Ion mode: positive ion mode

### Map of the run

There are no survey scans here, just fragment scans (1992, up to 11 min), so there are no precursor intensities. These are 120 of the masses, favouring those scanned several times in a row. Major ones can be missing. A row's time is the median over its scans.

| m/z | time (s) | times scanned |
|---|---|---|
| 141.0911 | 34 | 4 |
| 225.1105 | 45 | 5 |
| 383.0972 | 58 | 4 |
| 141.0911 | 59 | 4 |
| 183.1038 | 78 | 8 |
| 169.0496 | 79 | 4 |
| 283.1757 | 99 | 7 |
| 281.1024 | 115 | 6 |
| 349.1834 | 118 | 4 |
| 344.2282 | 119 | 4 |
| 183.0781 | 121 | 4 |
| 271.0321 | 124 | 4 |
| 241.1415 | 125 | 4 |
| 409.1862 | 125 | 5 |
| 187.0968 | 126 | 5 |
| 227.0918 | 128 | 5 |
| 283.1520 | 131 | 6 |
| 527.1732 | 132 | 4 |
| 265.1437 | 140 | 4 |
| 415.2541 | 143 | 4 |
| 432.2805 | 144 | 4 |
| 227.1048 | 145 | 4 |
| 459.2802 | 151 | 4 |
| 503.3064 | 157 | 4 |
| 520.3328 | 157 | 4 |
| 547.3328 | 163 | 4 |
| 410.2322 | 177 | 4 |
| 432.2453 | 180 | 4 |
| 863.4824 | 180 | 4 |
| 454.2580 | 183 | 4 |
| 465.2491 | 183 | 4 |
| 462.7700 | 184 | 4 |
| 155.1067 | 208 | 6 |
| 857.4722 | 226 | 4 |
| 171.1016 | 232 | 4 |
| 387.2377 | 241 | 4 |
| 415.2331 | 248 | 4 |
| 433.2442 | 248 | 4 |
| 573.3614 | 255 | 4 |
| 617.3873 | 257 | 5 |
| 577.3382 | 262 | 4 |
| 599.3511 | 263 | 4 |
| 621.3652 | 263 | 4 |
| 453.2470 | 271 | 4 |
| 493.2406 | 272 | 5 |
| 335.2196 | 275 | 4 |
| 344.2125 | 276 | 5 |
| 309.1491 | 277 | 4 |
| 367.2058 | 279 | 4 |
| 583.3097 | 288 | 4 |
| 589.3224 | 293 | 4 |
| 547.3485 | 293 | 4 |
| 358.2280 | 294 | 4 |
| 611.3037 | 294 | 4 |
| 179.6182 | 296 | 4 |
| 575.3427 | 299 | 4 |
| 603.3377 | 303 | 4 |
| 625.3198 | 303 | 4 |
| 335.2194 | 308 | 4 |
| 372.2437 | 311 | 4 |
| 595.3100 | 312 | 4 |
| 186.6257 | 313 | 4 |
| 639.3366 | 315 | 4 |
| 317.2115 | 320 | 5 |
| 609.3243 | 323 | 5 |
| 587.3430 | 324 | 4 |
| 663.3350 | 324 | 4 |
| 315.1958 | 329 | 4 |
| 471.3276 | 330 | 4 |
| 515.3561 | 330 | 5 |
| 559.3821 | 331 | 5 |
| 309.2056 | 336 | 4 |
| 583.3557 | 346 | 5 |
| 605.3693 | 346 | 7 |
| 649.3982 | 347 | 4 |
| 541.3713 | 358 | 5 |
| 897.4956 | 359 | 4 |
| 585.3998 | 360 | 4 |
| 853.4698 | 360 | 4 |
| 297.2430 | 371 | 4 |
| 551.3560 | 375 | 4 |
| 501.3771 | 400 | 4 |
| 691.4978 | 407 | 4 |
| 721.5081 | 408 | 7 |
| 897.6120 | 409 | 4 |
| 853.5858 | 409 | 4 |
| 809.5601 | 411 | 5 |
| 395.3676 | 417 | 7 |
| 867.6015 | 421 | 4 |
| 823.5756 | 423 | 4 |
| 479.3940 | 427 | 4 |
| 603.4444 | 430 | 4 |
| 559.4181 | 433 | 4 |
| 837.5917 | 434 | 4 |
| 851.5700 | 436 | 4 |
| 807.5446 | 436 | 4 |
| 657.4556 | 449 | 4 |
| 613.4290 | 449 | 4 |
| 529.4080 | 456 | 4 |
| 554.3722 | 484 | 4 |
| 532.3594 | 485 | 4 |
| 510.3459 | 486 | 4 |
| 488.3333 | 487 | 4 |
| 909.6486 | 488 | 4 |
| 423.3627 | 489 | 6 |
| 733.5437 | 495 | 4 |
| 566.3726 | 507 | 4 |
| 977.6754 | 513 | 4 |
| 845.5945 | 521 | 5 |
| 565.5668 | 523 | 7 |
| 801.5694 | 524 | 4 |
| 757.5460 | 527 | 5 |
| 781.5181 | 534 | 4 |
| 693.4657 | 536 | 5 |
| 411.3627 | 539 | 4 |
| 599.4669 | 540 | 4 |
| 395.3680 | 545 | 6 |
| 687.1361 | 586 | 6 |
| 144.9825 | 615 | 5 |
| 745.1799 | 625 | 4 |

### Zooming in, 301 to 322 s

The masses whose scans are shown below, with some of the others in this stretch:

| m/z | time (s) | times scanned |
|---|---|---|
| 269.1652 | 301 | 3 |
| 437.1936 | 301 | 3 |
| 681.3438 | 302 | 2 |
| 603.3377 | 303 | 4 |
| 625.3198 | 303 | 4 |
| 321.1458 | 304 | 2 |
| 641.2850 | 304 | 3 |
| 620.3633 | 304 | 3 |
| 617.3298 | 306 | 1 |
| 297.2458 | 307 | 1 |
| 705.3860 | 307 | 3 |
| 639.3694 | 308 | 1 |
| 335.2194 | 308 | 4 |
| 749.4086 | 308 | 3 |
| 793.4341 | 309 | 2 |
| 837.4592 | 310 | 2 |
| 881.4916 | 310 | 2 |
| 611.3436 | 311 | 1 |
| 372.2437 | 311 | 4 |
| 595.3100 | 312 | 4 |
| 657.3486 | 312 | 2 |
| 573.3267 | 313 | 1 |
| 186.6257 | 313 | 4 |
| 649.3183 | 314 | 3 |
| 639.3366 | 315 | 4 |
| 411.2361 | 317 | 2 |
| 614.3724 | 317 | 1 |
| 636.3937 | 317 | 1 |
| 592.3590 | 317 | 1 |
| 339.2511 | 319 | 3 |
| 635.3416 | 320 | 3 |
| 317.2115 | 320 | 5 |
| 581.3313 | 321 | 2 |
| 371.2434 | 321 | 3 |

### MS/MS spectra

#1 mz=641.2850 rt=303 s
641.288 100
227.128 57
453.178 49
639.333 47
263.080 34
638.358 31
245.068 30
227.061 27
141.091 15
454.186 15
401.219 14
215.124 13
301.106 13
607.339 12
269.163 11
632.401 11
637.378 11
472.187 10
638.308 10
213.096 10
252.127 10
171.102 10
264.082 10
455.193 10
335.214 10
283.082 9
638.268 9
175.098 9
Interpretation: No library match. Formula: undetermined. Small ions: 171.102 C9H15O3+, 141.091 C8H13O2+.

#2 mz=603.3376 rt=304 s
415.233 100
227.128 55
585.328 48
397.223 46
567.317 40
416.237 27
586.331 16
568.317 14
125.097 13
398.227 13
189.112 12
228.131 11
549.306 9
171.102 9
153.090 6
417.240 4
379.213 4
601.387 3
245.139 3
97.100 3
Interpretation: Ion formula probably C30H51O12+.
Peak formulas, by exact mass:
  585.328 C30H49O11+
  567.317 C30H47O10+
  549.306 C30H45O9+
  415.233 C21H35O8+
  397.223 C21H33O7+
  227.128 C12H19O4+
  189.112 C9H17O4+
  171.102 C9H15O3+
  153.090 C9H13O2+
  125.097 C8H13O+

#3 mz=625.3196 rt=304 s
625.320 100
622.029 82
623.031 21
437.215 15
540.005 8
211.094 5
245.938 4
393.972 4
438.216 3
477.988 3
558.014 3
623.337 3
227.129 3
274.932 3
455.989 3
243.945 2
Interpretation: Ion formula probably C30H50NaO12+. This ion alone may not settle the call.

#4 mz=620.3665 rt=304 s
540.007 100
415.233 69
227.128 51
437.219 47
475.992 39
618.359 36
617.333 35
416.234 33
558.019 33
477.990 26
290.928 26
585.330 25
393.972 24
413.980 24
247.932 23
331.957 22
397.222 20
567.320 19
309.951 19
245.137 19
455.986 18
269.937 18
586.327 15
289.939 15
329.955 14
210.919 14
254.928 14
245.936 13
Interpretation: Ion formula C30H54NO12+; adduct and structure open. A better scan would help confirm this. Much of the strong signal is not assigned to this ion.

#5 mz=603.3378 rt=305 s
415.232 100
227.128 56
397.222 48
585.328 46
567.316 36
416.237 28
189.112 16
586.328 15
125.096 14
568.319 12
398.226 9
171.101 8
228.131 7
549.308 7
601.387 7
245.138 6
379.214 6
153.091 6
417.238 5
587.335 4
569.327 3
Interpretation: Ion formula probably C30H51O12+.
Peak formulas, by exact mass:
  585.328 C30H49O11+
  567.316 C30H47O10+
  415.232 C21H35O8+
  397.222 C21H33O7+
  245.138 C12H21O5+
  227.128 C12H19O4+
  189.112 C9H17O4+
  171.101 C9H15O3+
  153.091 C9H13O2+
  125.096 C8H13O+

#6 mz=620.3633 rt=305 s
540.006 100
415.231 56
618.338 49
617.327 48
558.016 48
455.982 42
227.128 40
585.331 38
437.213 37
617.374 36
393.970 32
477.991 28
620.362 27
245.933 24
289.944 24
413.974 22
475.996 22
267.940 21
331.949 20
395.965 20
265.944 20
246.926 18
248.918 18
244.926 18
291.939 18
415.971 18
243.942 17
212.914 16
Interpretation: Ion formula C30H54NO12+; adduct and structure open. A better scan would help confirm this. Much of the strong signal is not assigned to this ion.

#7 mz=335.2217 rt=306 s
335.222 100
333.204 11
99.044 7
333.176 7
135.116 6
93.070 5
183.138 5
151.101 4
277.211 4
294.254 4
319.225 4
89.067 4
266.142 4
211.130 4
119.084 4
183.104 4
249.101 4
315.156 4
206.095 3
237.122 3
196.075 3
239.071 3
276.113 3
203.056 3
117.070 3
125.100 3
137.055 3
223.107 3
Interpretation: Ion formula C20H31O4+; adduct and structure open.

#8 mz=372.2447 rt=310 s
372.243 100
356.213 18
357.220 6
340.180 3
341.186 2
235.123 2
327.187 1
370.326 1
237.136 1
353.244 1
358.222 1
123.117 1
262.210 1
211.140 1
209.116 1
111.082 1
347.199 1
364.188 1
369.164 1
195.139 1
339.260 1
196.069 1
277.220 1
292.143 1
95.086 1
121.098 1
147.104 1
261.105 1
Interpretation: Ion formula probably C25H30N3+.

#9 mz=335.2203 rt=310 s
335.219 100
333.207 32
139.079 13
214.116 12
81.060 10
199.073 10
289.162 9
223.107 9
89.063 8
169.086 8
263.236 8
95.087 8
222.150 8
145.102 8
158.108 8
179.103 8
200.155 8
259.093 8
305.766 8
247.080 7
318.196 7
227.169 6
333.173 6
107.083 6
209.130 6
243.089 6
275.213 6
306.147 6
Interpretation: Ion formula probably C18H32NaO4+. A better scan would help confirm this.

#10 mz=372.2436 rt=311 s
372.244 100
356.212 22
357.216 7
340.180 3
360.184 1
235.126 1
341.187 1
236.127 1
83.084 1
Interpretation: Ion formula probably C25H30N3+. A better scan would help confirm this. (p = 0.84).
Peak formulas, by exact mass:
  372.244 precursor
  356.212 C24H26N3+

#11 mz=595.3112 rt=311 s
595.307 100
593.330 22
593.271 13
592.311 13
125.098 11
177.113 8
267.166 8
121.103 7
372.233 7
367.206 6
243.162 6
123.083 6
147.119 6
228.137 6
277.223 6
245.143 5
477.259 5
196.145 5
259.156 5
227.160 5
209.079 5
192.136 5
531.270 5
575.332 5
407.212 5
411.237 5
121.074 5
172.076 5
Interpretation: Ion formula probably C30H44N4NaO7+. This ion alone may not settle the call. (p = 0.62).
Peak formulas, by exact mass:
  595.307 precursor
  407.212 C28H27N2O+
  372.233 C26H30NO+
  367.206 C27H27O+
  277.223 C12H29N4O3+
  267.166 C9H23N4O5+
  243.162 C16H21NO+•
  228.137 C15H18NO+
  192.136 C10H19NNaO+
  172.076 C11H10NO+
  121.074 C5H10N2Na+

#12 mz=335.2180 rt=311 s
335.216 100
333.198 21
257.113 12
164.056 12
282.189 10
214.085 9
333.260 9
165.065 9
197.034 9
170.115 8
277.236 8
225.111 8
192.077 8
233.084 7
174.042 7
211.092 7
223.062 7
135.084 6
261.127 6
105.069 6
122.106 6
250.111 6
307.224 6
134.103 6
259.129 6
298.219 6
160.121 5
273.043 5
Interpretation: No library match. Formula: undetermined. Precursor loses CO to 307.224. Small ions: 164.056 C6H6N5O+, 105.069 C8H9+.

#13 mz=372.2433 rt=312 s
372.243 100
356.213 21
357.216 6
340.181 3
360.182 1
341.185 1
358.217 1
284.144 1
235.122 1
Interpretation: Ion formula probably C25H30N3+. A better scan would help confirm this. (p = 0.84).
Peak formulas, by exact mass:
  372.243 precursor
  356.213 C24H26N3+

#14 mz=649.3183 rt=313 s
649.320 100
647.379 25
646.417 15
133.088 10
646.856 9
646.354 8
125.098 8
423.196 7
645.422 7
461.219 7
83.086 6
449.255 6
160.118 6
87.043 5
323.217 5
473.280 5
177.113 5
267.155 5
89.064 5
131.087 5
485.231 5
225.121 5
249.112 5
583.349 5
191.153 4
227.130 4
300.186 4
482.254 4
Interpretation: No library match. Formula: undetermined. Small ions: 87.043 C4H7O2+, 83.086 C6H11+.

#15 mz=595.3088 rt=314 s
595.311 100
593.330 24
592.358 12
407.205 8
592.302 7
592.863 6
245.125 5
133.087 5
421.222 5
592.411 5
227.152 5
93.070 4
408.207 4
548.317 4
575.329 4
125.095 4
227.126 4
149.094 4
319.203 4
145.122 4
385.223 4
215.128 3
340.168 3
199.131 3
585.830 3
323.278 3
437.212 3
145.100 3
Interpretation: Ion formula probably C30H44N4NaO7+. This ion alone may not settle the call. (p = 0.64).
Peak formulas, by exact mass:
  595.311 precursor
  437.212 C19H32N3NaO7+•
  408.207 C27H26N3O+
  340.168 C22H23NNaO+
  323.278 C16H36N4NaO+
  319.203 C21H28NaO+
  227.152 C13H20N2Na+
  215.128 C11H19O4+
  149.094 C8H14NaO+
  145.122 C8H17O2+
  145.100 C11H13+
  93.070 C7H9+

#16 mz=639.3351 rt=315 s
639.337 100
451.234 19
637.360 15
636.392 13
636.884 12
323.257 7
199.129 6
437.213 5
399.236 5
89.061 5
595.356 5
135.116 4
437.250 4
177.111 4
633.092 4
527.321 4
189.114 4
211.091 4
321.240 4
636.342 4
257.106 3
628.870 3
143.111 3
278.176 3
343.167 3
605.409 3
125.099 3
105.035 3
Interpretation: Ion formula probably C31H52NaO12+.

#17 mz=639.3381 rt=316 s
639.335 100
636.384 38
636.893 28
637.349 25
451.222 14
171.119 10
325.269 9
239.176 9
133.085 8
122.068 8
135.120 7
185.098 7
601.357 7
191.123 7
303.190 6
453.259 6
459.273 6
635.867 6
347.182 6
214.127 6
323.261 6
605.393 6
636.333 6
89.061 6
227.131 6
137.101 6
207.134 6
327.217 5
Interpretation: Ion formula probably C31H52NaO12+. A better scan would help confirm this.

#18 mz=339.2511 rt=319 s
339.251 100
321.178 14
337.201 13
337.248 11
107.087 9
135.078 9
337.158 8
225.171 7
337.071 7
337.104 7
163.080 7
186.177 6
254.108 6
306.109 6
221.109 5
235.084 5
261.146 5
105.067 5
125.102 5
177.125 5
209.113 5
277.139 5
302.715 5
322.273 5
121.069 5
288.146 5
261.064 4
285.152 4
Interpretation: Ion formula probably C20H35O4+. A better scan would help confirm this.

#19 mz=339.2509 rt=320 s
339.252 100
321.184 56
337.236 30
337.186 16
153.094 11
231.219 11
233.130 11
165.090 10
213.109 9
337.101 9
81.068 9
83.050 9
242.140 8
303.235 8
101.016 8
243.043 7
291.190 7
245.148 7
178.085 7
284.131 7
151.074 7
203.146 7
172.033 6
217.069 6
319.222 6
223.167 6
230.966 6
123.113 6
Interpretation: Ion formula probably C20H35O4+. A better scan would help confirm this.

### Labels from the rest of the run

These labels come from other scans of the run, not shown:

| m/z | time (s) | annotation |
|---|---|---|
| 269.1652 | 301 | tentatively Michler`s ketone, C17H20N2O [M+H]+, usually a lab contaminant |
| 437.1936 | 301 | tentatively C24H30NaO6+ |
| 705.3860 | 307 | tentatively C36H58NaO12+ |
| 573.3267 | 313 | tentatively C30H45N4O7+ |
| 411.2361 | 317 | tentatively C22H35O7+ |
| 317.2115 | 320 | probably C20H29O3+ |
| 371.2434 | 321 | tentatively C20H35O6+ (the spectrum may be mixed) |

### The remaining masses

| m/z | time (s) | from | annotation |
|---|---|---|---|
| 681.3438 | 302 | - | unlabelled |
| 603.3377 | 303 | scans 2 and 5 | tentatively C30H51O12+ |
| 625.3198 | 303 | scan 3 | tentatively C30H50NaO12+ |
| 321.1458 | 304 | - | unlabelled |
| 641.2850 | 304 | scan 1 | unlabelled |
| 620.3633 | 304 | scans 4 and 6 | probably C30H54NO12+ (the spectrum may be mixed) |
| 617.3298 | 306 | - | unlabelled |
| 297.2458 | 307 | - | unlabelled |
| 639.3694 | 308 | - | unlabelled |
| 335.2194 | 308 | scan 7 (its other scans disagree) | probably C20H31O4+ |
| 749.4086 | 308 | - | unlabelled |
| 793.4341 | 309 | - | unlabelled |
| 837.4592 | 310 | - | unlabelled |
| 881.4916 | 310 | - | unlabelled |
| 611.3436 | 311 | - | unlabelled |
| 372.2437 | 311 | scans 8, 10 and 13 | tentatively C25H30N3+ |
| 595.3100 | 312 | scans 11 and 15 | tentatively C30H44N4NaO7+ |
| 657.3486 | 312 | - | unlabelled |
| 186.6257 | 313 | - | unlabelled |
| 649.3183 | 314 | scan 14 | unlabelled |
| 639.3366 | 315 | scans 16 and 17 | tentatively C31H52NaO12+ |
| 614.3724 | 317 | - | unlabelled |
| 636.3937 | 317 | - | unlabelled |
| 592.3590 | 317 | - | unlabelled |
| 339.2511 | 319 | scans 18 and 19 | tentatively C20H35O4+ |
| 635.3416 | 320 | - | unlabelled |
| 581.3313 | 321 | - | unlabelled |